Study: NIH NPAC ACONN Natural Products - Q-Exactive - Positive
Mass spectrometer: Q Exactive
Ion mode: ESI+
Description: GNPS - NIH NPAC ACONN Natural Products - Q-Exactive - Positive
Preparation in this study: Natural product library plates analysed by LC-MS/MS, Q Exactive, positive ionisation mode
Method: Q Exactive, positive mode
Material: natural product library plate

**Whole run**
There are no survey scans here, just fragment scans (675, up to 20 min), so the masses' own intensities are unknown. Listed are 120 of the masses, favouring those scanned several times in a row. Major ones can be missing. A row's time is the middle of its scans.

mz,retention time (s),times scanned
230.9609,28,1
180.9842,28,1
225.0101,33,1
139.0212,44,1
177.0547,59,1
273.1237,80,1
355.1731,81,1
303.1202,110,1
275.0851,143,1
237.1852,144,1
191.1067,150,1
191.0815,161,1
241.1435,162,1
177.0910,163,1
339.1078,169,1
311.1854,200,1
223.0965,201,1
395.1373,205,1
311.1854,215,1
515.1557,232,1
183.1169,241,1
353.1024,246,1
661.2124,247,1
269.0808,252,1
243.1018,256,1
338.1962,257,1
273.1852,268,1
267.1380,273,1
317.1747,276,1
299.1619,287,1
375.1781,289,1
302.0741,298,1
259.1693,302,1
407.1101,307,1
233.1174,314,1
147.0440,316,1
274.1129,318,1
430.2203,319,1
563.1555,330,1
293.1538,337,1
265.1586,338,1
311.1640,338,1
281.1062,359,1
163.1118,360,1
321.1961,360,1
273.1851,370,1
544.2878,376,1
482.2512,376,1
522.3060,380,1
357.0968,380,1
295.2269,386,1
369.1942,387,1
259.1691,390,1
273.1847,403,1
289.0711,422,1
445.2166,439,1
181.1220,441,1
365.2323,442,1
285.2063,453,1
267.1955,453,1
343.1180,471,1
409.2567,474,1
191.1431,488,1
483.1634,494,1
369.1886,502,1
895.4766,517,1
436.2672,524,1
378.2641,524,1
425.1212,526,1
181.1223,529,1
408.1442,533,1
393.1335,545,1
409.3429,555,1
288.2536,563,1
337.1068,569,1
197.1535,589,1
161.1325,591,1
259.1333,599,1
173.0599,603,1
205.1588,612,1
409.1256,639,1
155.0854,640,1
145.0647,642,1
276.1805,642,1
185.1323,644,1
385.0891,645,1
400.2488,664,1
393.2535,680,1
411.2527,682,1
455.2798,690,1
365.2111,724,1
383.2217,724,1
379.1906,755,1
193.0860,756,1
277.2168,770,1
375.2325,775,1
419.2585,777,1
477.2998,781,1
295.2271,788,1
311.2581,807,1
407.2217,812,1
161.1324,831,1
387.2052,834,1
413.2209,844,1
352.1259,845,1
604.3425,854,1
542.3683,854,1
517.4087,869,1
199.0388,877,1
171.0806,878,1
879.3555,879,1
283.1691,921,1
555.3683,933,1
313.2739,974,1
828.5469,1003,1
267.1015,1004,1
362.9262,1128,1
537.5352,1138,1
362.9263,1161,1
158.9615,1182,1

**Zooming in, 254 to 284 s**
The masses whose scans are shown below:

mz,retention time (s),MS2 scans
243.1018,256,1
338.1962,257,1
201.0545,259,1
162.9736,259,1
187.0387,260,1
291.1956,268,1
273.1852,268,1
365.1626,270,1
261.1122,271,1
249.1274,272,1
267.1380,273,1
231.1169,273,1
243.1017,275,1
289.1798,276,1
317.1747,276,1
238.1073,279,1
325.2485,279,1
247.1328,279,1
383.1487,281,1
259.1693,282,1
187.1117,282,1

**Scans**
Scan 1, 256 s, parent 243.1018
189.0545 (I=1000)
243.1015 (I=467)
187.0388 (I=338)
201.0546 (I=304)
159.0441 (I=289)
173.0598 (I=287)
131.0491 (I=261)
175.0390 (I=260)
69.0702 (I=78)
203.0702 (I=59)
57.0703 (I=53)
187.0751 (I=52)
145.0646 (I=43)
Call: The ion is C15H15O3+.
Peak formulas, by exact mass:
  57.0703 = C4H9+
  69.0702 = C5H9+
  131.0491 = C9H7O+
  145.0646 = C10H9O+ loss of C5H6O2
  159.0441 = C10H7O2+ loss of C5H8O
  173.0598 = C11H9O2+ loss of C4H6O
  175.0390 = C10H7O3+ loss of C5H8
  187.0388 = C11H7O3+ loss of C4H8
  187.0751 = C12H11O2+ loss of C3H4O
  189.0545 = C11H9O3+ loss of C4H6
  201.0546 = C12H9O3+ loss of C3H6
  203.0702 = C12H11O3+ loss of C3H4
  243.1015 = precursor

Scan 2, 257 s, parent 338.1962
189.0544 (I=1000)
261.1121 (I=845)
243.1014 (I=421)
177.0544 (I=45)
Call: Likely formula C18H24O5 ([M+NH4]+, ion C18H28NO5+).
Chance of each structure for C18H24O5 [M+NH4]+:
  COc1ccc2ccc(=O)oc2c1CC(O)C(C)(C)OC(C)C (in silico): 0.19
  other: 0.81
Peak formulas, by exact mass:
  177.0544 = C10H9O3+
  243.1014 = C15H15O3+
  261.1121 = C15H17O4+

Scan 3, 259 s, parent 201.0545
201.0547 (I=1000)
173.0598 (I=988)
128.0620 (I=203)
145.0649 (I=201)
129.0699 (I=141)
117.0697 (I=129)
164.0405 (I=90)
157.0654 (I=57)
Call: The ion is C12H9O3+.
Peak formulas, by exact mass:
  117.0697 = C9H9+ loss of C3O3
  128.0620 = C10H8+•
  129.0699 = C10H9+ loss of C2O3
  145.0649 = C10H9O+ loss of C2O2
  157.0654 = C11H9O+ loss of CO2
  173.0598 = C11H9O2+ loss of CO
  201.0547 = precursor

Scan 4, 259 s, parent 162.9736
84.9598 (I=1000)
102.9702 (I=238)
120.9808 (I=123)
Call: Reads as inorganic or metal-containing ion.

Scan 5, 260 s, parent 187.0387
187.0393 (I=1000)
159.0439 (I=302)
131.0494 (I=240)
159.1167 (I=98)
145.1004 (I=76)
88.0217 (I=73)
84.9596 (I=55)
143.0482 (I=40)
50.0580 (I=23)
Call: Likely formula C11H6O3 ([M+H]+, ion C11H7O3+). This scan alone may not settle the call.
Chance of each structure for C11H6O3 [M+H]+:
  pyrano[3,2-b][1]benzofuran-2-one, O=c1ccc2oc3ccccc3c2o1: 0.16
  Psoralen, O=c1ccc2cc3ccoc3cc2o1: 0.13
  furo[2,3-g]chromen-2-one, O=c1cc2cc3occcc3cc2o1: 0.05
  Bakuchicin, O=c1ccc2c(ccc3ccoc32)o1: 0.04
  angelicin, O=c1ccc2ccc3occc3c2o1: 0.04
  other: 0.58
Peak formulas, by exact mass:
  131.0494 = C9H7O+ loss of C2O2
  143.0482 = C10H7O+ loss of CO2
  159.0439 = C10H7O2+ loss of CO
  187.0393 = precursor

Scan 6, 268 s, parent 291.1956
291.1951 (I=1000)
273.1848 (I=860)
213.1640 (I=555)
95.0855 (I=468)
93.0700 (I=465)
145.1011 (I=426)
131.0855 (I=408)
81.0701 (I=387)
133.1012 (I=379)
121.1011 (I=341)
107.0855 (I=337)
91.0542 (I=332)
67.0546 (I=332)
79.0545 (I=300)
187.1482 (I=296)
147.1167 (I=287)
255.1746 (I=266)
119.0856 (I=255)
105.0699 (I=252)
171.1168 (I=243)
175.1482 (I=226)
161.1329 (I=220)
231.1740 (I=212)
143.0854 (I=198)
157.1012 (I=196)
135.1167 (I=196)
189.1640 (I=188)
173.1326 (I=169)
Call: The ion is C18H27O3+.
Peak formulas, by exact mass:
  67.0546 = C5H7+
  79.0545 = C6H7+
  81.0701 = C6H9+
  91.0542 = C7H7+
  93.0700 = C7H9+
  95.0855 = C7H11+
  105.0699 = C8H9+
  107.0855 = C8H11+
  119.0856 = C9H11+
  121.1011 = C9H13+
  131.0855 = C10H11+
  133.1012 = C10H13+
  135.1167 = C10H15+
  143.0854 = C11H11+
  145.1011 = C11H13+
  147.1167 = C11H15+
  157.1012 = C12H13+
  161.1329 = C12H17+
  171.1168 = C13H15+
  173.1326 = C13H17+
  175.1482 = C13H19+
  187.1482 = C14H19+
  189.1640 = C14H21+
  213.1640 = C16H21+ loss of C2H6O3
  231.1740 = C16H23O+ loss of C2H4O2
  255.1746 = C18H23O+ loss of 2 H2O
  273.1848 = C18H25O2+ loss of H2O
  291.1951 = precursor

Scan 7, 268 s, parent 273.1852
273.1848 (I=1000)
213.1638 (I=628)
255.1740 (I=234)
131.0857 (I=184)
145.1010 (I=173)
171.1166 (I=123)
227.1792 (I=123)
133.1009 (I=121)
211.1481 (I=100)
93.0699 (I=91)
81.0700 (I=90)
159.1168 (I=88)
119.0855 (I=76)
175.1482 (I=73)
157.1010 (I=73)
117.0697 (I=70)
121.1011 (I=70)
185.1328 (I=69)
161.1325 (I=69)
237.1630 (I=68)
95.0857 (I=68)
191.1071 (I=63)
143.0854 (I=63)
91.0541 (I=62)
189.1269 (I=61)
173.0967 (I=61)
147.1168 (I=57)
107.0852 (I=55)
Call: The ion is C18H25O2+.
Peak formulas, by exact mass:
  81.0700 = C6H9+
  91.0541 = C7H7+
  93.0699 = C7H9+
  95.0857 = C7H11+
  107.0852 = C8H11+
  117.0697 = C9H9+
  119.0855 = C9H11+
  121.1011 = C9H13+
  131.0857 = C10H11+
  133.1009 = C10H13+
  143.0854 = C11H11+
  145.1010 = C11H13+
  147.1168 = C11H15+
  157.1010 = C12H13+
  159.1168 = C12H15+
  161.1325 = C12H17+
  171.1166 = C13H15+
  173.0967 = C12H13O+
  175.1482 = C13H19+ loss of C5H6O2
  185.1328 = C14H17+ loss of C4H8O2
  189.1269 = C13H17O+ loss of C5H8O
  191.1071 = C12H15O2+ loss of C6H10
  211.1481 = C16H19+ loss of C2H6O2
  213.1638 = C16H21+ loss of C2H4O2
  227.1792 = C17H23+ loss of CH2O2
  237.1630 = C18H21+ loss of 2 H2O
  255.1740 = C18H23O+ loss of H2O
  273.1848 = precursor

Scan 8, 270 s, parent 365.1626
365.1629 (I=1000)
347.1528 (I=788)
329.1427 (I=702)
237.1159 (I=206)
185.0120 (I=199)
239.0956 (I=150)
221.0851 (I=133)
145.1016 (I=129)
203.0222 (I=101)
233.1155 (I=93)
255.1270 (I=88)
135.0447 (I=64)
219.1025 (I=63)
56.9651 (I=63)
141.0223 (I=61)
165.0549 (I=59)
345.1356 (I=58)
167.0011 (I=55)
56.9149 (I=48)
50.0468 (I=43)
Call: Neutral losses: H2O to 347.1528. Low-mass fragments fit 145.1016 C11H13+. Tentative formulas, best first: C16H29O7S+ 0.41. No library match.

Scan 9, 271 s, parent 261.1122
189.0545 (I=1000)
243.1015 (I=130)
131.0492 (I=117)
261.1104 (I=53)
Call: The ion is C15H17O4+.
Peak formulas, by exact mass:
  131.0492 = C9H7O+
  189.0545 = C11H9O3+ loss of C4H8O
  243.1015 = C15H15O3+ loss of H2O
  261.1104 = precursor

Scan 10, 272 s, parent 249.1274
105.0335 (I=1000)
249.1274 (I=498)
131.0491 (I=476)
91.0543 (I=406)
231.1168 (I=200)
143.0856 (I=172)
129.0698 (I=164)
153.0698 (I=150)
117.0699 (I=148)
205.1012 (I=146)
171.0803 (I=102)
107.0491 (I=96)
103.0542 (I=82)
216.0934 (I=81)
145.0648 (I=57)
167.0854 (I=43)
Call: Likely formula C18H16O ([M+H]+, ion C18H17O+).
Peak formulas, by exact mass:
  91.0543 = C7H7+
  103.0542 = C8H7+
  105.0335 = C7H5O+
  107.0491 = C7H7O+
  117.0699 = C9H9+
  129.0698 = C10H9+
  131.0491 = C9H7O+
  143.0856 = C11H11+
  145.0648 = C10H9O+
  153.0698 = C12H9+ loss of C6H8O
  167.0854 = C13H11+ loss of C5H6O
  171.0803 = C12H11O+ loss of C6H6
  205.1012 = C16H13+ loss of C2H4O
  231.1168 = C18H15+ loss of H2O
  249.1274 = precursor

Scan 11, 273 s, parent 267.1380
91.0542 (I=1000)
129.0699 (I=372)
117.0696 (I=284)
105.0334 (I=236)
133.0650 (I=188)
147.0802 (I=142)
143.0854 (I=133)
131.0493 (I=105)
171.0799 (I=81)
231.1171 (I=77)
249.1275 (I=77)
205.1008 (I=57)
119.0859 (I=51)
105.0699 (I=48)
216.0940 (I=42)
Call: The ion is C18H19O2+.
Peak formulas, by exact mass:
  91.0542 = C7H7+
  105.0334 = C7H5O+
  105.0699 = C8H9+
  117.0696 = C9H9+
  119.0859 = C9H11+
  129.0699 = C10H9+
  131.0493 = C9H7O+
  133.0650 = C9H9O+
  143.0854 = C11H11+
  147.0802 = C10H11O+
  171.0799 = C12H11O+ loss of C6H8O
  205.1008 = C16H13+ loss of C2H6O2
  231.1171 = C18H15+ loss of 2 H2O
  249.1275 = C18H17O+ loss of H2O

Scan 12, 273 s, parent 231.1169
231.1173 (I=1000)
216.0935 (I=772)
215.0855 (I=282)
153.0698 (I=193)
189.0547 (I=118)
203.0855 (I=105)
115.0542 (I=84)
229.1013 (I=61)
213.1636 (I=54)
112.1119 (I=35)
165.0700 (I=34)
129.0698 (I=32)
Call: Appears at about the same time as scan 10, and the two masses fit one molecule, C18H16O, as [M+H]+ there and [M+H-H2O]+ here. The ion is then C18H15+.
Peak formulas, by exact mass:
  115.0542 = C9H7+
  129.0698 = C10H9+
  153.0698 = C12H9+ loss of C6H6
  165.0700 = C13H9+ loss of C5H6
  203.0855 = C16H11+ loss of C2H4
  215.0855 = C17H11+ loss of CH4
  216.0935 = C17H12+•
  231.1173 = precursor

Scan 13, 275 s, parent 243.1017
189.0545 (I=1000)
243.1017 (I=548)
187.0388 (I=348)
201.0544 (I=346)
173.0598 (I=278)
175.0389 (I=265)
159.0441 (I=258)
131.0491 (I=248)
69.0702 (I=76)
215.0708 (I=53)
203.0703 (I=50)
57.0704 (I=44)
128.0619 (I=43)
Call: The ion is C15H15O3+.
Peak formulas, by exact mass:
  57.0704 = C4H9+
  69.0702 = C5H9+
  131.0491 = C9H7O+
  159.0441 = C10H7O2+ loss of C5H8O
  173.0598 = C11H9O2+ loss of C4H6O
  175.0389 = C10H7O3+ loss of C5H8
  187.0388 = C11H7O3+ loss of C4H8
  189.0545 = C11H9O3+ loss of C4H6
  201.0544 = C12H9O3+ loss of C3H6
  203.0703 = C12H11O3+ loss of C3H4
  215.0708 = C13H11O3+ loss of C2H4
  243.1017 = precursor

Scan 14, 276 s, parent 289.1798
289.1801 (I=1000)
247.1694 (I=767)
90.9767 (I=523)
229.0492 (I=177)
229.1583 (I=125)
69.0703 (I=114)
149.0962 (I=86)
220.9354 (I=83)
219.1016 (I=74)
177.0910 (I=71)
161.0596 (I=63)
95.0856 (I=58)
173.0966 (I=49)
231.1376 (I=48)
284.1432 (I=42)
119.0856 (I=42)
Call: Tentative composition C18H25O3+.
Peak formulas, by exact mass:
  69.0703 = C5H9+
  95.0856 = C7H11+
  119.0856 = C9H11+
  149.0962 = C10H13O+
  161.0596 = C10H9O2+
  173.0966 = C12H13O+
  177.0910 = C11H13O2+
  219.1016 = C13H15O3+ loss of C5H10
  229.1583 = C16H21O+ loss of C2H4O2
  231.1376 = C15H19O2+ loss of C3H6O
  247.1694 = C16H23O2+ loss of C2H2O
  289.1801 = precursor

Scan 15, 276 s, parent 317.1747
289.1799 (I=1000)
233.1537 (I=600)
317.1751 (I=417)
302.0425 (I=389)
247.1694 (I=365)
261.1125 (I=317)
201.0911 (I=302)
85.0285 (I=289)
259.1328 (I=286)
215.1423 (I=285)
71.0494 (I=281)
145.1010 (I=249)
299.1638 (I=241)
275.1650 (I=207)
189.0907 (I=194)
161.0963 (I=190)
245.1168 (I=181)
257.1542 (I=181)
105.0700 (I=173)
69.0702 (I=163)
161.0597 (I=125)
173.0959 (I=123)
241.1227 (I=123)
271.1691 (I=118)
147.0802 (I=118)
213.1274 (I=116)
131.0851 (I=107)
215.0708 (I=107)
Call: The ion is C19H25O4+.
Peak formulas, by exact mass:
  69.0702 = C5H9+
  71.0494 = C4H7O+
  85.0285 = C4H5O2+
  105.0700 = C8H9+
  131.0851 = C10H11+
  145.1010 = C11H13+
  147.0802 = C10H11O+
  161.0597 = C10H9O2+
  161.0963 = C11H13O+
  173.0959 = C12H13O+
  189.0907 = C12H13O2+
  201.0911 = C13H13O2+
  213.1274 = C15H17O+
  215.0708 = C13H11O3+
  215.1423 = C15H19O+
  233.1537 = C15H21O2+ loss of C4H4O2
  241.1227 = C16H17O2+ loss of C3H8O2
  245.1168 = C15H17O3+ loss of C4H8O
  247.1694 = C16H23O2+ loss of C3H2O2
  257.1542 = C17H21O2+ loss of C2H4O2
  259.1328 = C16H19O3+ loss of C3H6O
  261.1125 = C15H17O4+ loss of C4H8
  271.1691 = C18H23O2+ loss of CH2O2
  275.1650 = C17H23O3+ loss of C2H2O
  289.1799 = C18H25O3+ loss of CO
  299.1638 = C19H23O3+ loss of H2O
  317.1751 = precursor

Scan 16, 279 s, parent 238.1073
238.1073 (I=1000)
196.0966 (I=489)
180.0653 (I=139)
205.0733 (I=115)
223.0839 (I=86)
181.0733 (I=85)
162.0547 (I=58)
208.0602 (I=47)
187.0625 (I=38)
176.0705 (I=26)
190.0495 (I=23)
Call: Likely formula C12H15NO4 ([M+H]+, ion C12H16NO4+).
Chance of each structure for C12H15NO4 [M+H]+:
  5,6,7-trimethoxy-2,3-dihydro-1H-quinolin-4-one, COc1cc2c(c(OC)c1OC)C(=O)CCN2: 0.09
  6,7,8-trimethoxy-3,4-dihydro-1H-quinolin-2-one, COc1cc2c(c(OC)c1OC)NC(=O)CC2: 0.07
  other: 0.84
Peak formulas, by exact mass:
  162.0547 = C9H8NO2+ loss of C3H8O2
  176.0705 = C10H10NO2+ loss of C2H6O2
  180.0653 = C9H10NO3+ loss of C3H6O
  181.0733 = C9H11NO3+•
  190.0495 = C10H8NO3+
  196.0966 = C10H14NO3+ loss of C2H2O
  205.0733 = C11H11NO3+•
  208.0602 = C10H10NO4+ loss of C2H6
  223.0839 = C11H13NO4+•
  238.1073 = precursor

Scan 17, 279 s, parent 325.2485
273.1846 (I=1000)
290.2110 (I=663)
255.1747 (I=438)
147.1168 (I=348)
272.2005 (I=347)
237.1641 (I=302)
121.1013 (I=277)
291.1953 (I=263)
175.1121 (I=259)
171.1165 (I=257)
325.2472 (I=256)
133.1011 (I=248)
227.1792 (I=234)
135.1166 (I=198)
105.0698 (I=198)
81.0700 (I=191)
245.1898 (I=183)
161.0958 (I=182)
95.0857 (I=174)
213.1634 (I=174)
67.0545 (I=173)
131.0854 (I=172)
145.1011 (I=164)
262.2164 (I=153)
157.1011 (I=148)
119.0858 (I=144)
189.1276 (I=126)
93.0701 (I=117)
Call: Tentative composition C18H33N2O3+. The call may need more than this one scan.
Peak formulas, by exact mass:
  67.0545 = C5H7+
  81.0700 = C6H9+
  93.0701 = C7H9+
  95.0857 = C7H11+
  105.0698 = C8H9+
  119.0858 = C9H11+
  121.1013 = C9H13+
  131.0854 = C10H11+
  133.1011 = C10H13+
  135.1166 = C10H15+
  145.1011 = C11H13+
  147.1168 = C11H15+
  157.1011 = C12H13+
  161.0958 = C11H13O+
  171.1165 = C13H15+
  175.1121 = C12H15O+
  213.1634 = C16H21+
  227.1792 = C17H23+
  245.1898 = C17H25O+
  262.2164 = C17H28NO+ loss of CH5NO2
  272.2005 = C18H26NO+ loss of 2 H2O + NH3
  290.2110 = C18H28NO2+ loss of H2O + NH3
  325.2472 = precursor

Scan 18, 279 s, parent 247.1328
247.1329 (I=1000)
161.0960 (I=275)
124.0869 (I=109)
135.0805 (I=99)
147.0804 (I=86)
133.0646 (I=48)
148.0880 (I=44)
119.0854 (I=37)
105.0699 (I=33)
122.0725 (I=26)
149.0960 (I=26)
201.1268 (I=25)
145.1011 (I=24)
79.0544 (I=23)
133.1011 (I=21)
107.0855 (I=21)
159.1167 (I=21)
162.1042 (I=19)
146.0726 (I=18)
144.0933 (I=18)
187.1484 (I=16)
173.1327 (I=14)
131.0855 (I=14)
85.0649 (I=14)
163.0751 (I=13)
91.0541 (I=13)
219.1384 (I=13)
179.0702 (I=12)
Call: Likely formula C15H18O3 ([M+H]+, ion C15H19O3+).
Chance of each structure for C15H18O3 [M+H]+:
  Leucodin, CC1=CC(=O)C2=C(C)CCC3C(C)C(=O)OC3C12: 0.08
  C=C1C(=O)OC2CC(C)C3CC(=O)C(C)=C3CC12: 0.04
  other: 0.88
Peak formulas, by exact mass:
  79.0544 = C6H7+
  85.0649 = C5H9O+
  91.0541 = C7H7+
  105.0699 = C8H9+
  107.0855 = C8H11+
  119.0854 = C9H11+
  131.0855 = C10H11+
  133.0646 = C9H9O+
  133.1011 = C10H13+
  135.0805 = C9H11O+
  145.1011 = C11H13+
  147.0804 = C10H11O+
  148.0880 = C10H12O+•
  149.0960 = C10H13O+ loss of C5H6O2
  159.1167 = C12H15+ loss of C3H4O3
  161.0960 = C11H13O+ loss of C4H6O2
  163.0751 = C10H11O2+ loss of C5H8O
  173.1327 = C13H17+ loss of C2H2O3
  179.0702 = C10H11O3+ loss of C5H8
  201.1268 = C14H17O+ loss of CH2O2
  219.1384 = C14H19O2+ loss of CO
  247.1329 = precursor

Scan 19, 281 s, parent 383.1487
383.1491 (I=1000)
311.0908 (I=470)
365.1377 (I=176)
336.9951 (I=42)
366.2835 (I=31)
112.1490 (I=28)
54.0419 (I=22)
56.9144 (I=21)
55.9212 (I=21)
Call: The ion is C22H23O6+.
Chance of each structure for C22H22O6 [M+H]+:
  COc1ccc(-c2coc3cc(OC)c4c(c3c2=O)OC(C)(C)C(O)C4)cc1: 0.16
  other: 0.84
Peak formulas, by exact mass:
  311.0908 = C18H15O5+ loss of C4H8O
  365.1377 = C22H21O5+ loss of H2O
  383.1491 = precursor

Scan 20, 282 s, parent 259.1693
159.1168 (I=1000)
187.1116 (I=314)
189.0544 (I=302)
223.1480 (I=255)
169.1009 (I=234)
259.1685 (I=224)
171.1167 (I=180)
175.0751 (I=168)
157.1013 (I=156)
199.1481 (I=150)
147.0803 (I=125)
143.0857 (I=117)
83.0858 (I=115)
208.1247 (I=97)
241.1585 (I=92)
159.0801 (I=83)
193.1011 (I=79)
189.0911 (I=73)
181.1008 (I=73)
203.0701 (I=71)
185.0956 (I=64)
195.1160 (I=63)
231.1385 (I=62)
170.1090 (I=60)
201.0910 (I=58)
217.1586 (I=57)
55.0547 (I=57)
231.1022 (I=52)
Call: The ion is C17H23O2+.
Peak formulas, by exact mass:
  55.0547 = C4H7+
  83.0858 = C6H11+
  143.0857 = C11H11+
  147.0803 = C10H11O+
  157.1013 = C12H13+
  159.0801 = C11H11O+
  159.1168 = C12H15+
  169.1009 = C13H13+ loss of C4H10O2
  171.1167 = C13H15+ loss of C4H8O2
  175.0751 = C11H11O2+ loss of C6H12
  181.1008 = C14H13+
  185.0956 = C13H13O+ loss of C4H10O
  187.1116 = C13H15O+ loss of C4H8O
  189.0911 = C12H13O2+ loss of C5H10
  193.1011 = C15H13+
  195.1160 = C15H15+
  199.1481 = C15H19+ loss of C2H4O2
  201.0910 = C13H13O2+ loss of C4H10
  217.1586 = C15H21O+ loss of C2H2O
  223.1480 = C17H19+ loss of 2 H2O
  231.1385 = C15H19O2+ loss of C2H4
  241.1585 = C17H21O+ loss of H2O
  259.1685 = precursor

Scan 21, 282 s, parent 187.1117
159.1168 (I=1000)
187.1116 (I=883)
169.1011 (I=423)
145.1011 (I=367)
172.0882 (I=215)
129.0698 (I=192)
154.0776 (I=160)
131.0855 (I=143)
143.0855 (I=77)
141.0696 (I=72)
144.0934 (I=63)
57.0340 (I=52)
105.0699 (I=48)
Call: The ion is C13H15O+.
Peak formulas, by exact mass:
  57.0340 = C3H5O+
  105.0699 = C8H9+ loss of C5H6O
  129.0698 = C10H9+ loss of C3H6O
  131.0855 = C10H11+ loss of C3H4O
  141.0696 = C11H9+ loss of C2H6O
  143.0855 = C11H11+ loss of C2H4O
  145.1011 = C11H13+ loss of C2H2O
  154.0776 = C12H10+•
  159.1168 = C12H15+ loss of CO
  169.1011 = C13H13+ loss of H2O
  172.0882 = C12H12O+•
  187.1116 = precursor

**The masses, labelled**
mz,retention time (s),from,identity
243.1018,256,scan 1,C15H15O3+
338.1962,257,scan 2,probably C18H24O5 [M+NH4]+
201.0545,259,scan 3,C12H9O3+
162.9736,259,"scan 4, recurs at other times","probably an inorganic or metal-containing ion (perhaps background, or a peak's tail)"
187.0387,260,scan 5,probably C11H6O3 [M+H]+
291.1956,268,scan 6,C18H27O3+
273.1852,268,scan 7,C18H25O2+
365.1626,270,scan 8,no label
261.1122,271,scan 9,C15H17O4+
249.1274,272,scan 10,probably C18H16O [M+H]+
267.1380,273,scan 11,C18H19O2+
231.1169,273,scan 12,C18H15+
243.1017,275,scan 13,C15H15O3+
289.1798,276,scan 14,tentatively C18H25O3+
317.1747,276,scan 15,C19H25O4+
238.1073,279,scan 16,probably C12H15NO4 [M+H]+
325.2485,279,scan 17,tentatively C18H33N2O3+
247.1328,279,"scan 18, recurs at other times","probably C15H18O3 [M+H]+ (perhaps background, or a peak's tail)"
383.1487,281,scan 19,C22H23O6+
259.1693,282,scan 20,C17H23O2+
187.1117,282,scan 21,C13H15O+